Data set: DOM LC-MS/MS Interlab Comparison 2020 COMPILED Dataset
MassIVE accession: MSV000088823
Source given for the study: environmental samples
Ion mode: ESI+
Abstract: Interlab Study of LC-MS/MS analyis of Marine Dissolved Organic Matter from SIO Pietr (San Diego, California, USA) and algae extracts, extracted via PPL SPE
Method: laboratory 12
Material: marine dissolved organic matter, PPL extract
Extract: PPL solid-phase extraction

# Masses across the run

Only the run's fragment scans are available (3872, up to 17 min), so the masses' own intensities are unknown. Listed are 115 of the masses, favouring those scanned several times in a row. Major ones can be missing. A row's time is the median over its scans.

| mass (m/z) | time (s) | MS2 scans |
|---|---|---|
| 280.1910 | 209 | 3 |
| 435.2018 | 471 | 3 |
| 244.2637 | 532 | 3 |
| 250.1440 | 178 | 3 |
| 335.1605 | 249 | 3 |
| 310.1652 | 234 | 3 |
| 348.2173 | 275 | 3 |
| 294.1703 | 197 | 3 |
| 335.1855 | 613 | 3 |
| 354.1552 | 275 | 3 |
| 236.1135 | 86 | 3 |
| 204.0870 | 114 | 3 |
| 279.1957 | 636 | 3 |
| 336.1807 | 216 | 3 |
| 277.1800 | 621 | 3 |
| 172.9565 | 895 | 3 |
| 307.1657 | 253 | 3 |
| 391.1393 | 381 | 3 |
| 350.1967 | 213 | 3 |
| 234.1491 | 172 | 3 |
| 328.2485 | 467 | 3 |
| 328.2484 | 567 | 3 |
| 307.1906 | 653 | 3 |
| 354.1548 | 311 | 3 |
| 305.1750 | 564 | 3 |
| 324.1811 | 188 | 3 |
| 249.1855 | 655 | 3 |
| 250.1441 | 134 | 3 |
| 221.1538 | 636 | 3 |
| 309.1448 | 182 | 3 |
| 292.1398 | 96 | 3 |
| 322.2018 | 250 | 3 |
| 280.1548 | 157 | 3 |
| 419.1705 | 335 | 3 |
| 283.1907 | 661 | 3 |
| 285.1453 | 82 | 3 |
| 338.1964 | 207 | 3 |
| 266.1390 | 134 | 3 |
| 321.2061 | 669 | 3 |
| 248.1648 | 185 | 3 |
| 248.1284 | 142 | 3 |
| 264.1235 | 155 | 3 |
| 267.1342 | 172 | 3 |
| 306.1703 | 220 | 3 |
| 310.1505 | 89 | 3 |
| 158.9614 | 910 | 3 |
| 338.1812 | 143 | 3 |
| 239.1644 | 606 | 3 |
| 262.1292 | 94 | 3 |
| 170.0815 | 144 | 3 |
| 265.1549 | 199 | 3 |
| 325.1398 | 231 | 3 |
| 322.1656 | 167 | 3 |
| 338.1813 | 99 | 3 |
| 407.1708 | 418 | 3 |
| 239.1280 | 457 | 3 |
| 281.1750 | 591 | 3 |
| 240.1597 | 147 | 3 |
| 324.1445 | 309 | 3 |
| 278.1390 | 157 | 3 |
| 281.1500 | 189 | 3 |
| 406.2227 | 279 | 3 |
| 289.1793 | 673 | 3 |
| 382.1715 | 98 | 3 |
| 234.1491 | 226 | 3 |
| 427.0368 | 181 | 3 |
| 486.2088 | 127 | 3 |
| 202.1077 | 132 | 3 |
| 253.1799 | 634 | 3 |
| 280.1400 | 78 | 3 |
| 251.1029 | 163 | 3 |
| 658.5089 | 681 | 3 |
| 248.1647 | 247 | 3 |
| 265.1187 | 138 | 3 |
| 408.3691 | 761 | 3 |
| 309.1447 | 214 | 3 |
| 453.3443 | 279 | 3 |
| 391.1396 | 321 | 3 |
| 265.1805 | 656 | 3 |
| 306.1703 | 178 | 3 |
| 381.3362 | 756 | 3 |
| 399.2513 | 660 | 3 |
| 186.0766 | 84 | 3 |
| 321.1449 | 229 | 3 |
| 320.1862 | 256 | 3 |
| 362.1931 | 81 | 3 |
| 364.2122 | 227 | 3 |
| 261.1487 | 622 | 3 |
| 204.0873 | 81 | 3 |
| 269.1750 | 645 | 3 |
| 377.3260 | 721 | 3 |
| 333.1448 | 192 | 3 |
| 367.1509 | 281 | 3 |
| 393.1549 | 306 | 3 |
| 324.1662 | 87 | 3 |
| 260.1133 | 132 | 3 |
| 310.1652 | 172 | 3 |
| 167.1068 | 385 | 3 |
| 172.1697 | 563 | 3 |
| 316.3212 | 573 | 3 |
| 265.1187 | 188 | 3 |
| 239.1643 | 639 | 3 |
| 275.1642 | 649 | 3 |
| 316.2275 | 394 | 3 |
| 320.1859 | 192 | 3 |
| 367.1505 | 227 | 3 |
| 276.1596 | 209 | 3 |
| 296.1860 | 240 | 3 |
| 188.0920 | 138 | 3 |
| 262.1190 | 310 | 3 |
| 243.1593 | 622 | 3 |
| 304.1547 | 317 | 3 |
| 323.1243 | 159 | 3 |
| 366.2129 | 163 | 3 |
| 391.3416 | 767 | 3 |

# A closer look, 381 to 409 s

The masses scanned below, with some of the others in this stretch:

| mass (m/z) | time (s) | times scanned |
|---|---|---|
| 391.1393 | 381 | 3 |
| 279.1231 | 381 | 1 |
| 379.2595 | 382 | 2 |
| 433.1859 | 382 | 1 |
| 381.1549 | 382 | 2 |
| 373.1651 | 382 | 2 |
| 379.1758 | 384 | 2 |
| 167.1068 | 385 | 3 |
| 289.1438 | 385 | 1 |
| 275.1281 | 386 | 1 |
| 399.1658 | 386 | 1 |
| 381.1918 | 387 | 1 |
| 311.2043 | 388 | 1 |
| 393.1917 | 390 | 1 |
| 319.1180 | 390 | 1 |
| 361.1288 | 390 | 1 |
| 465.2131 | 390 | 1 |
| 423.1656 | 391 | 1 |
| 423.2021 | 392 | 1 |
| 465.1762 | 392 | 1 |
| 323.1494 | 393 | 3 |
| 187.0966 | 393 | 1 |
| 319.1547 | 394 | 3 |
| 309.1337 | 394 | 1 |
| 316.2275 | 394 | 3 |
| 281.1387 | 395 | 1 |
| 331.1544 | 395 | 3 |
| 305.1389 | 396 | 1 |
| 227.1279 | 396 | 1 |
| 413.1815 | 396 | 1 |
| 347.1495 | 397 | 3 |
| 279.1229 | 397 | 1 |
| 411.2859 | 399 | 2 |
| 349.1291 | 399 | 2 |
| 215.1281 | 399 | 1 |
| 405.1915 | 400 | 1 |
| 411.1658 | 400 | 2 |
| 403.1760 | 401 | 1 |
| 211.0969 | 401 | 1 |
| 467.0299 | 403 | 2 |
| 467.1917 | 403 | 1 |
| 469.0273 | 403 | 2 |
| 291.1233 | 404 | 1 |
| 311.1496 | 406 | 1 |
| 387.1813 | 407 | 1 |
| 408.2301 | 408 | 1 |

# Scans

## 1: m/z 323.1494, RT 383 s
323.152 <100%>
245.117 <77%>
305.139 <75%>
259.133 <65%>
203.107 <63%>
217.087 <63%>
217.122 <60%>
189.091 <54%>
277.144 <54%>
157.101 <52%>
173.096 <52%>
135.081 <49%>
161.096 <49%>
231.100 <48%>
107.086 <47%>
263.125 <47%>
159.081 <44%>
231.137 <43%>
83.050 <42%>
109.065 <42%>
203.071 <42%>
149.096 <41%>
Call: C17H23O6+; most likely C17H22O6 as [M+H]+. No structure assigned.
Peak assignments:
323.152 precursor
305.139 C17H21O5+
277.144 C16H21O4+
259.133 C16H19O3+
217.087 C13H13O3+
203.107 C13H15O2+
203.071 C12H11O3+
189.091 C12H13O2+
173.096 C12H13O+
161.096 C11H13O+
159.081 C11H11O+
157.101 C12H13+
149.096 C10H13O+
135.081 C9H11O+
109.065 C7H9O+
107.086 C8H11+
83.050 C5H7O+

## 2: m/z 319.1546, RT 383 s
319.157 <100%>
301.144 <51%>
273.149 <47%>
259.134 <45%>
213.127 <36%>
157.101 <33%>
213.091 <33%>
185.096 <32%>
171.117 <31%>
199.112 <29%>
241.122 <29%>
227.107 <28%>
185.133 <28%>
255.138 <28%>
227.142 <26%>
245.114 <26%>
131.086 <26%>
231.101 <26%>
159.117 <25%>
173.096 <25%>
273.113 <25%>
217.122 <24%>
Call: The ion is C18H23O5+.
Peak assignments:
319.157 precursor
301.144 C18H21O4+
273.149 C17H21O3+
273.113 C16H17O4+
259.134 C16H19O3+
255.138 C17H19O2+
241.122 C16H17O2+
231.101 C14H15O3+
227.107 C15H15O2+
213.127 C15H17O+
199.112 C14H15O+
185.133 C14H17+
185.096 C13H13O+
173.096 C12H13O+
171.117 C13H15+
159.117 C12H15+
157.101 C12H13+
131.086 C10H11+

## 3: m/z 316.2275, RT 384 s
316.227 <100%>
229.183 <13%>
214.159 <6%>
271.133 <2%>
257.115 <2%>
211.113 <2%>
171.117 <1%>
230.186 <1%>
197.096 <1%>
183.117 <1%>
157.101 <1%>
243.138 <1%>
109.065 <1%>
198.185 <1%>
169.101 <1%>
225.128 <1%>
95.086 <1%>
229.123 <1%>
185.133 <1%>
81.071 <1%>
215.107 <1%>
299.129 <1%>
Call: The ion is C20H30NO2+.
Peak assignments:
316.227 precursor
243.138 C16H19O2+
229.183 C16H23N+•
229.123 C15H17O2+
215.107 C14H15O2+
214.159 C15H20N+
198.185 C12H24NO+
185.133 C14H17+
183.117 C14H15+
171.117 C13H15+
169.101 C13H13+
157.101 C12H13+
109.065 C7H9O+
95.086 C7H11+
81.071 C6H9+

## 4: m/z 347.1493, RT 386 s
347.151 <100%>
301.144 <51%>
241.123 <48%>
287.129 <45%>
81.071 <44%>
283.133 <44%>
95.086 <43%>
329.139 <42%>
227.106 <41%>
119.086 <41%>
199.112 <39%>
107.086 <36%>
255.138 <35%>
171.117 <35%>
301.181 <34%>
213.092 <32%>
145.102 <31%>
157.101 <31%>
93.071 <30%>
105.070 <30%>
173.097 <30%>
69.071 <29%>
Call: The ion is C19H23O6+. Possibly formed in the source.
Peak assignments:
347.151 precursor
329.139 C19H21O5+
301.144 C18H21O4+
287.129 C17H19O4+
283.133 C18H19O3+
255.138 C17H19O2+
241.123 C16H17O2+
213.092 C14H13O2+
199.112 C14H15O+
173.097 C12H13O+
171.117 C13H15+
157.101 C12H13+
145.102 C11H13+
119.086 C9H11+
107.086 C8H11+
105.070 C8H9+
95.086 C7H11+
93.071 C7H9+
81.071 C6H9+
69.071 C5H9+

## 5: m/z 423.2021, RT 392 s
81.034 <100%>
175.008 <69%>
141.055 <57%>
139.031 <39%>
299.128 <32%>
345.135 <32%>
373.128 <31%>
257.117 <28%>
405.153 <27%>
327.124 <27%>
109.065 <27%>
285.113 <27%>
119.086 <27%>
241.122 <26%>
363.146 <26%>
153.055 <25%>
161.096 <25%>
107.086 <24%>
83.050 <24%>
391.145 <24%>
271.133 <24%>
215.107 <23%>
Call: C22H31O8+; most likely C22H30O8 as [M+H]+. No structure assigned.
Peak assignments:
363.146 C19H23O7+
345.135 C19H21O6+
327.124 C19H19O5+
271.133 C17H19O3+
257.117 C16H17O3+
241.122 C16H17O2+
215.107 C14H15O2+
161.096 C11H13O+
153.055 C8H9O3+
141.055 C7H9O3+
119.086 C9H11+
109.065 C7H9O+
107.086 C8H11+
83.050 C5H7O+
81.034 C5H5O+

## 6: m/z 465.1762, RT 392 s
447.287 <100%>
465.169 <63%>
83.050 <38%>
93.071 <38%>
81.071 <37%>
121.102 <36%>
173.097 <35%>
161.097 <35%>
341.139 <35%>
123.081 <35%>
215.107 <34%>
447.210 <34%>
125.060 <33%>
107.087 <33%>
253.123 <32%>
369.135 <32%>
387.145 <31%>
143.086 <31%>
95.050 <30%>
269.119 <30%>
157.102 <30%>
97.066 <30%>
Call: C23H29O10+; most likely C23H28O10 as [M+H]+. No structure assigned.
Peak assignments:
387.145 C21H23O7+
369.135 C21H21O6+
341.139 C20H21O5+
269.119 C17H17O3+
253.123 C17H17O2+
215.107 C14H15O2+
173.097 C12H13O+
161.097 C11H13O+
157.102 C12H13+
143.086 C11H11+
125.060 C7H9O2+
107.087 C8H11+
97.066 C6H9O+
95.050 C6H7O+
93.071 C7H9+
83.050 C5H7O+
81.071 C6H9+

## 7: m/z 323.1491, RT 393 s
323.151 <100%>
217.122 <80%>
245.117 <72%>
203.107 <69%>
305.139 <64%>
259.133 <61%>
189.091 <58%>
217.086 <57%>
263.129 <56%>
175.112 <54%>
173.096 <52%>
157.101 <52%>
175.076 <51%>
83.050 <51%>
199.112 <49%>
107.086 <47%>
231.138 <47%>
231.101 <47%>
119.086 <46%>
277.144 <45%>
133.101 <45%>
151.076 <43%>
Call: C17H23O6+; most likely C17H22O6 as [M+H]+. No structure assigned.
Peak assignments:
323.151 precursor
305.139 C17H21O5+
277.144 C16H21O4+
263.129 C15H19O4+
259.133 C16H19O3+
245.117 C15H17O3+
231.138 C15H19O2+
231.101 C14H15O3+
217.122 C14H17O2+
217.086 C13H13O3+
203.107 C13H15O2+
199.112 C14H15O+
189.091 C12H13O2+
175.112 C12H15O+
175.076 C11H11O2+
173.096 C12H13O+
157.101 C12H13+
151.076 C9H11O2+
119.086 C9H11+
107.086 C8H11+
83.050 C5H7O+

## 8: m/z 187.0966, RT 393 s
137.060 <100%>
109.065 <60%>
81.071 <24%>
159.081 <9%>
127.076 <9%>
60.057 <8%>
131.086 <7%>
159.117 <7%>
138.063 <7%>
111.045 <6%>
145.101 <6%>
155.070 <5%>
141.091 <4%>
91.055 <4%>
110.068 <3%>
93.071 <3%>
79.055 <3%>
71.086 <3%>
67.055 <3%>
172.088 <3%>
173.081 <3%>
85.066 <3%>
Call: C9H15O4+; most likely C9H14O4 as [M+H]+. No structure assigned.
Peak assignments:
155.070 C8H11O3+
141.091 C8H13O2+
137.060 C8H9O2+
127.076 C7H11O2+
111.045 C6H7O2+
109.065 C7H9O+
91.055 C7H7+
81.071 C6H9+

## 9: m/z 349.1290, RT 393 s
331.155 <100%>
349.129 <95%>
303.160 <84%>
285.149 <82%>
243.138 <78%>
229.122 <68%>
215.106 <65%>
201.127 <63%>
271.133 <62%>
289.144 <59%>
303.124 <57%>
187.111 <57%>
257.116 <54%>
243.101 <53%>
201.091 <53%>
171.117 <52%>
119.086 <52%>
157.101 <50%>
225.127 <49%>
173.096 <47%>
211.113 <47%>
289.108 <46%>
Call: Ion formula probably C18H21O7+.
Peak assignments:
349.129 precursor
303.124 C17H19O5+
289.108 C16H17O5+
271.133 C17H19O3+
243.138 C16H19O2+
243.101 C15H15O3+
229.122 C15H17O2+
225.127 C16H17O+
215.106 C14H15O2+
211.113 C15H15O+
201.127 C14H17O+
201.091 C13H13O2+
173.096 C12H13O+
171.117 C13H15+
157.101 C12H13+
119.086 C9H11+

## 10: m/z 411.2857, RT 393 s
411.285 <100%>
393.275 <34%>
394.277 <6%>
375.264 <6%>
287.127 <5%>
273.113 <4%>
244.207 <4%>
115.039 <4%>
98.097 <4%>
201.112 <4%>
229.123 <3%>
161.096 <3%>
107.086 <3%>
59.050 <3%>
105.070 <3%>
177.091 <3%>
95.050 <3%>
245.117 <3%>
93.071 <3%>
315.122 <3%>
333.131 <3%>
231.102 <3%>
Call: Ion formula probably C22H39N2O5+.
Peak assignments:
411.285 precursor
393.275 C22H37N2O4+
375.264 C22H35N2O3+
244.207 C17H26N+
201.112 C10H17O4+
177.091 C11H13O2+
161.096 C11H13O+
115.039 C5H7O3+
107.086 C8H11+
105.070 C8H9+
98.097 C6H12N+
95.050 C6H7O+
93.071 C7H9+
59.050 C3H7O+

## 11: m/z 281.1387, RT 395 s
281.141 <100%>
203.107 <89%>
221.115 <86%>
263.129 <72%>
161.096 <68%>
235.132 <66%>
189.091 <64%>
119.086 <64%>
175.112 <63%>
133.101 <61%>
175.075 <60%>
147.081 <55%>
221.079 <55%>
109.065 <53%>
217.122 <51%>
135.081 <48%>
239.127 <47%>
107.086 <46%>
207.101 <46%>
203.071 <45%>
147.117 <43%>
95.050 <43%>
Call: The ion is C15H21O5+.
Peak assignments:
281.141 precursor
263.129 C15H19O4+
217.122 C14H17O2+
203.107 C13H15O2+
203.071 C12H11O3+
189.091 C12H13O2+
175.112 C12H15O+
175.075 C11H11O2+
161.096 C11H13O+
147.117 C11H15+
147.081 C10H11O+
135.081 C9H11O+
119.086 C9H11+
109.065 C7H9O+
107.086 C8H11+
95.050 C6H7O+

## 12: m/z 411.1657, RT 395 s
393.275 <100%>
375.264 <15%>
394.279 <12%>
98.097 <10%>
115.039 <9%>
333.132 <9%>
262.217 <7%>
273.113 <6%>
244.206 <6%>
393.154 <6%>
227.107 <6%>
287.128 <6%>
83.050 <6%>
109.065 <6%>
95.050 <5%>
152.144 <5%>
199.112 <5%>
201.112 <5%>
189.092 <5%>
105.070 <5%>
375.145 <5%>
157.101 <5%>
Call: C20H27O9+; most likely C20H26O9 as [M+H]+. No structure assigned.

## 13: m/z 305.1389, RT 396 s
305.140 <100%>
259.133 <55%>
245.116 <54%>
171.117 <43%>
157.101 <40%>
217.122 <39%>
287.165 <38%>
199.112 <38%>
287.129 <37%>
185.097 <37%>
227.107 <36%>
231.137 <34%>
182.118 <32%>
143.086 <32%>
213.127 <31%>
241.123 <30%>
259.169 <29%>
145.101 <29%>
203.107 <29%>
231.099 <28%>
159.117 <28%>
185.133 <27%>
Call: The ion is C17H21O5+.
Peak assignments:
305.140 precursor
287.129 C17H19O4+
259.133 C16H19O3+
241.123 C16H17O2+
227.107 C15H15O2+
217.122 C14H17O2+
213.127 C15H17O+
203.107 C13H15O2+
199.112 C14H15O+
185.133 C14H17+
185.097 C13H13O+
171.117 C13H15+
159.117 C12H15+
157.101 C12H13+
145.101 C11H13+
143.086 C11H11+

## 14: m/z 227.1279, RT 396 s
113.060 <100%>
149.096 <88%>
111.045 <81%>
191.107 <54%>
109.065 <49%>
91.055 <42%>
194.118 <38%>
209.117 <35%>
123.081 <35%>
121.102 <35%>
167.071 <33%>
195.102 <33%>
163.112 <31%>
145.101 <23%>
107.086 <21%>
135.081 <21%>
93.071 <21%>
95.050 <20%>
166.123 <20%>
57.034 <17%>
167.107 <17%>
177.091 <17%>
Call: C12H19O4+; most likely C12H18O4 as [M+H]+. No structure assigned.
Peak assignments:
195.102 C11H15O3+
191.107 C12H15O2+
177.091 C11H13O2+
167.107 C10H15O2+
167.071 C9H11O3+
163.112 C11H15O+
149.096 C10H13O+
145.101 C11H13+
135.081 C9H11O+
113.060 C6H9O2+
111.045 C6H7O2+
109.065 C7H9O+
107.086 C8H11+
95.050 C6H7O+
93.071 C7H9+
91.055 C7H7+
57.034 C3H5O+

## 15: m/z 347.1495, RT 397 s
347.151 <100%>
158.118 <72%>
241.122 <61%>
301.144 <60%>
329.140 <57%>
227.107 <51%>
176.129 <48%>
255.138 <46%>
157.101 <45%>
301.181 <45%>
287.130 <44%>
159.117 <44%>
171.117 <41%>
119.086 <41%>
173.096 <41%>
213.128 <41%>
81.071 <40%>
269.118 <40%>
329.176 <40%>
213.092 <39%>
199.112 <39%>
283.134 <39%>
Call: C19H23O6+; most likely C19H22O6 as [M+H]+. No structure assigned.
Peak assignments:
347.151 precursor
329.140 C19H21O5+
301.144 C18H21O4+
287.130 C17H19O4+
283.134 C18H19O3+
269.118 C17H17O3+
255.138 C17H19O2+
241.122 C16H17O2+
227.107 C15H15O2+
213.128 C15H17O+
213.092 C14H13O2+
199.112 C14H15O+
173.096 C12H13O+
171.117 C13H15+
159.117 C12H15+
157.101 C12H13+
119.086 C9H11+
81.071 C6H9+

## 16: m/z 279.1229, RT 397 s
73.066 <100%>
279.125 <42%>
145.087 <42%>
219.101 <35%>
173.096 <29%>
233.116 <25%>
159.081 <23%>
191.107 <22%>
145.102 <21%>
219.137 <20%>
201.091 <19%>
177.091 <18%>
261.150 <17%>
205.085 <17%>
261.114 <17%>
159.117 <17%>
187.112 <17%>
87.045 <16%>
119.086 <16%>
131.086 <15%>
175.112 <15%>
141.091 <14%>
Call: C15H19O5+; most likely C15H18O5 as [M+H]+. No structure assigned.
Peak assignments:
279.125 precursor
261.114 C15H17O4+
201.091 C13H13O2+
191.107 C12H15O2+
187.112 C13H15O+
177.091 C11H13O2+
175.112 C12H15O+
173.096 C12H13O+
159.117 C12H15+
159.081 C11H11O+
145.102 C11H13+
145.087 C7H13O3+
141.091 C8H13O2+
131.086 C10H11+
119.086 C9H11+
87.045 C4H7O2+
73.066 C4H9O+

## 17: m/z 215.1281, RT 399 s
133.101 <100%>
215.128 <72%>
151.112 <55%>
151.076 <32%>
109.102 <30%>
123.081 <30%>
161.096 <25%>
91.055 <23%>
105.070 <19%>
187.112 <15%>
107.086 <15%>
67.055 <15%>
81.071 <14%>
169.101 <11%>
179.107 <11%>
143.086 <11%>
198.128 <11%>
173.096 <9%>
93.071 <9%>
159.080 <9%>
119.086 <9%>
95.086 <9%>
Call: Tentatively the lipid FA 11:2;O2 (C11H18O4, [M+H]+).
Peak assignments:
215.128 precursor
179.107 C11H15O2+
161.096 C11H13O+
151.112 C10H15O+
151.076 C9H11O2+
143.086 C11H11+
119.086 C9H11+
109.102 C8H13+
107.086 C8H11+
105.070 C8H9+
95.086 C7H11+
93.071 C7H9+
91.055 C7H7+
81.071 C6H9+
67.055 C5H7+

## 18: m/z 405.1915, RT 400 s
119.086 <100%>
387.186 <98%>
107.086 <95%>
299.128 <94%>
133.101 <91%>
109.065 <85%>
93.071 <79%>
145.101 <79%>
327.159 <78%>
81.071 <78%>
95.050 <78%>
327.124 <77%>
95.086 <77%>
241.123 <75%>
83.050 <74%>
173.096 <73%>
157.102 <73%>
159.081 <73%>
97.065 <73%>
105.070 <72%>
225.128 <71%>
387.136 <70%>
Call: C22H29O7+; most likely C22H28O7 as [M+H]+. No structure assigned.
Peak assignments:
327.159 C20H23O4+
327.124 C19H19O5+
299.128 C18H19O4+
241.123 C16H17O2+
225.128 C16H17O+
173.096 C12H13O+
159.081 C11H11O+
157.102 C12H13+
145.101 C11H13+
119.086 C9H11+
109.065 C7H9O+
107.086 C8H11+
105.070 C8H9+
97.065 C6H9O+
95.086 C7H11+
95.050 C6H7O+
93.071 C7H9+
83.050 C5H7O+
81.071 C6H9+

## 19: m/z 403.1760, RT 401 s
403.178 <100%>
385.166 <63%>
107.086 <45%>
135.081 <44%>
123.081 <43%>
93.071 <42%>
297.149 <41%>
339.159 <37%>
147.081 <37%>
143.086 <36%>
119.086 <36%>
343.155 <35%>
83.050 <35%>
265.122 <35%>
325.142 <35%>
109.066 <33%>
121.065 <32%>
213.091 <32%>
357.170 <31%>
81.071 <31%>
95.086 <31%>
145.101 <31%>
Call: C22H27O7+; most likely C22H26O7 as [M+H]+. No structure assigned.
Peak assignments:
403.178 precursor
385.166 C22H25O6+
357.170 C21H25O5+
343.155 C20H23O5+
339.159 C21H23O4+
297.149 C19H21O3+
265.122 C18H17O2+
213.091 C14H13O2+
147.081 C10H11O+
145.101 C11H13+
143.086 C11H11+
135.081 C9H11O+
121.065 C8H9O+
119.086 C9H11+
109.066 C7H9O+
107.086 C8H11+
95.086 C7H11+
93.071 C7H9+
83.050 C5H7O+
81.071 C6H9+
Structure candidates for C22H26O7 [M+H]+, most likely first:
CC(C)C12OC1C1OC13C1(C)CCC4=C(COC4=O)C1CC1OC13C2(O)C1CO1: 0.16
CC(=O)OC1C2(C(C)C)OC2C2OC23C2(C)CCC4=C(COC4=O)C2C2CC13O2: 0.10
not listed: 0.74

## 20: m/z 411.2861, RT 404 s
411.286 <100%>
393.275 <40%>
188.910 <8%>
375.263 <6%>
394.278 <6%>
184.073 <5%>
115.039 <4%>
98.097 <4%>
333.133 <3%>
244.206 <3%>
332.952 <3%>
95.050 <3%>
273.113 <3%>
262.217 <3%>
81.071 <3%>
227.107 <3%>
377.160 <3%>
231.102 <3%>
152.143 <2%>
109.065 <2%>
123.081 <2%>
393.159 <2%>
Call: C22H39N2O5+; most likely C22H38N2O5 as [M+H]+. No structure assigned.
Peak assignments:
411.286 precursor
393.275 C22H37N2O4+
262.217 C17H28NO+
244.206 C17H26N+
152.143 C10H18N+
115.039 C5H7O3+
109.065 C7H9O+
98.097 C6H12N+
95.050 C6H7O+
81.071 C6H9+

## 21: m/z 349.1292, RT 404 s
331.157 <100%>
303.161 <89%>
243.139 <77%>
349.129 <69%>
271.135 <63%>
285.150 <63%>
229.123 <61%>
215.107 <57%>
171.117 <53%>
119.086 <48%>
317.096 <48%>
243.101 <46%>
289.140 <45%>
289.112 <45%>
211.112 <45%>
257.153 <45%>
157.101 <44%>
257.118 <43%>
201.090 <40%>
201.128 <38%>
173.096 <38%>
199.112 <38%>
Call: Ion formula probably C18H21O7+.
Peak assignments:
349.129 precursor
271.135 C17H19O3+
257.118 C16H17O3+
243.139 C16H19O2+
243.101 C15H15O3+
229.123 C15H17O2+
215.107 C14H15O2+
211.112 C15H15O+
201.128 C14H17O+
199.112 C14H15O+
173.096 C12H13O+
171.117 C13H15+
157.101 C12H13+
119.086 C9H11+

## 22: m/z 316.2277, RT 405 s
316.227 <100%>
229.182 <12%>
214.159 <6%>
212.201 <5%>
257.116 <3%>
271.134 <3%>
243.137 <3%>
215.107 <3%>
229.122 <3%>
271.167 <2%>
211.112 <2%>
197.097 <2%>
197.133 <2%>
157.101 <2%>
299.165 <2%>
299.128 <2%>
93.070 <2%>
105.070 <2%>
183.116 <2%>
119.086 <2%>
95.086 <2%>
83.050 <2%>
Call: Ion formula probably C20H30NO2+.
Peak assignments:
316.227 precursor
229.182 C16H23N+•
229.122 C15H17O2+
215.107 C14H15O2+
214.159 C15H20N+
212.201 C13H26NO+
197.133 C15H17+
157.101 C12H13+
119.086 C9H11+
105.070 C8H9+
95.086 C7H11+
93.070 C7H9+
83.050 C5H7O+

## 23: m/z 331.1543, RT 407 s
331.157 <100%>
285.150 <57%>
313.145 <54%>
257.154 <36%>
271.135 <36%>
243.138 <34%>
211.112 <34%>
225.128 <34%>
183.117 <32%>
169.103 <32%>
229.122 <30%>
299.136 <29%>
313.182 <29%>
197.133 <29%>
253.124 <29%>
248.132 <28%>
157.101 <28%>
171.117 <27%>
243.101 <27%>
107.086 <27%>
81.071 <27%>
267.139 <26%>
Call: The ion is C19H23O5+.
Peak assignments:
331.157 precursor
313.145 C19H21O4+
285.150 C18H21O3+
271.135 C17H19O3+
267.139 C18H19O2+
257.154 C17H21O2+
253.124 C17H17O2+
243.138 C16H19O2+
225.128 C16H17O+
211.112 C15H15O+
197.133 C15H17+
183.117 C14H15+
171.117 C13H15+
169.103 C13H13+
157.101 C12H13+
107.086 C8H11+
81.071 C6H9+

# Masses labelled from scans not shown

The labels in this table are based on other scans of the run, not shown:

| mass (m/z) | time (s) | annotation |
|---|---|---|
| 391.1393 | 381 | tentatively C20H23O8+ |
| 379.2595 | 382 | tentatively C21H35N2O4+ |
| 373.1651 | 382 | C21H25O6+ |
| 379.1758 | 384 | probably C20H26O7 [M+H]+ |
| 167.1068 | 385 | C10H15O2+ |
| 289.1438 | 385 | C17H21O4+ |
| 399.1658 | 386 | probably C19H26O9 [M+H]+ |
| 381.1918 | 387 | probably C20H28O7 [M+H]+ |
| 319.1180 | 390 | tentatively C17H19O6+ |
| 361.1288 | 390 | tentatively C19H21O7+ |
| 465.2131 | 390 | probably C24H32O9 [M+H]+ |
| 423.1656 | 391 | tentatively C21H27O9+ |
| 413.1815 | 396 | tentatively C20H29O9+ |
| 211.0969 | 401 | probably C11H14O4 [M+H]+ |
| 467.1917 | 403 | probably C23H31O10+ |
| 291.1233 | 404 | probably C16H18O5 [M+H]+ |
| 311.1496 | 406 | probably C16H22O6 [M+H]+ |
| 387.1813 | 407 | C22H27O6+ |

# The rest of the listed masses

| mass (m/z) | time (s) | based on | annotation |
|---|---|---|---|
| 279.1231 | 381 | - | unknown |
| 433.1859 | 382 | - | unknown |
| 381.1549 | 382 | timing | probably [M+H-H2O]+ of the molecule that gives 399.1658 (C19H26O9) |
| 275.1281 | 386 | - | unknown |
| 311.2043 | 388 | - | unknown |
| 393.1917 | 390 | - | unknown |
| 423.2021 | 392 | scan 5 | probably C22H30O8 [M+H]+ |
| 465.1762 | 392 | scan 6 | probably C23H28O10 [M+H]+ |
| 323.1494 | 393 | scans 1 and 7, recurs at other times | probably C17H22O6 [M+H]+ (perhaps background, or a peak's tail) |
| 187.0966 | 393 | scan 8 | probably C9H14O4 [M+H]+ |
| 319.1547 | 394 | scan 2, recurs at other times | C18H23O5+ (perhaps background, or a peak's tail) |
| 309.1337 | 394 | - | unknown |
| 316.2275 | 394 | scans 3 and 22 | C20H30NO2+ |
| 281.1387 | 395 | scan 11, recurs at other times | C15H21O5+ (perhaps background, or a peak's tail) |
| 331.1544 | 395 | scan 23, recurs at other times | C19H23O5+ (perhaps background, or a peak's tail) |
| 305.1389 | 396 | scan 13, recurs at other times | C17H21O5+ (perhaps background, or a peak's tail) |
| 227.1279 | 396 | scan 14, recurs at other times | probably C12H18O4 [M+H]+ (perhaps background, or a peak's tail) |
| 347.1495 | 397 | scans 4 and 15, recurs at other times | probably C19H22O6 [M+H]+ (perhaps background, or a peak's tail) |
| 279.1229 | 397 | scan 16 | probably C15H18O5 [M+H]+ |
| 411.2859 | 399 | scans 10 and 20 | probably C22H38N2O5 [M+H]+ |
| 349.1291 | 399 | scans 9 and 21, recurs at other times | tentatively C18H21O7+ (perhaps background, or a peak's tail) |
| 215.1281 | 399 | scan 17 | tentatively FA 11:2;O2, C11H18O4 [M+H]+ |
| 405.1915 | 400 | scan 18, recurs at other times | probably C22H28O7 [M+H]+ (perhaps background, or a peak's tail) |
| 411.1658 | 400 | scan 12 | probably C20H26O9 [M+H]+ |
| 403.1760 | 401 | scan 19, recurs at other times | probably C22H26O7 [M+H]+ (perhaps background, or a peak's tail) |
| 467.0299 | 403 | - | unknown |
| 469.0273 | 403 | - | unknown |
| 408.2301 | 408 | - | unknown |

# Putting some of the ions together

- At 386 s, 2 masses probably come from one molecule, C19H26O9: 399.1658 [M+H]+ and 381.1549 [M+H-H2O]+.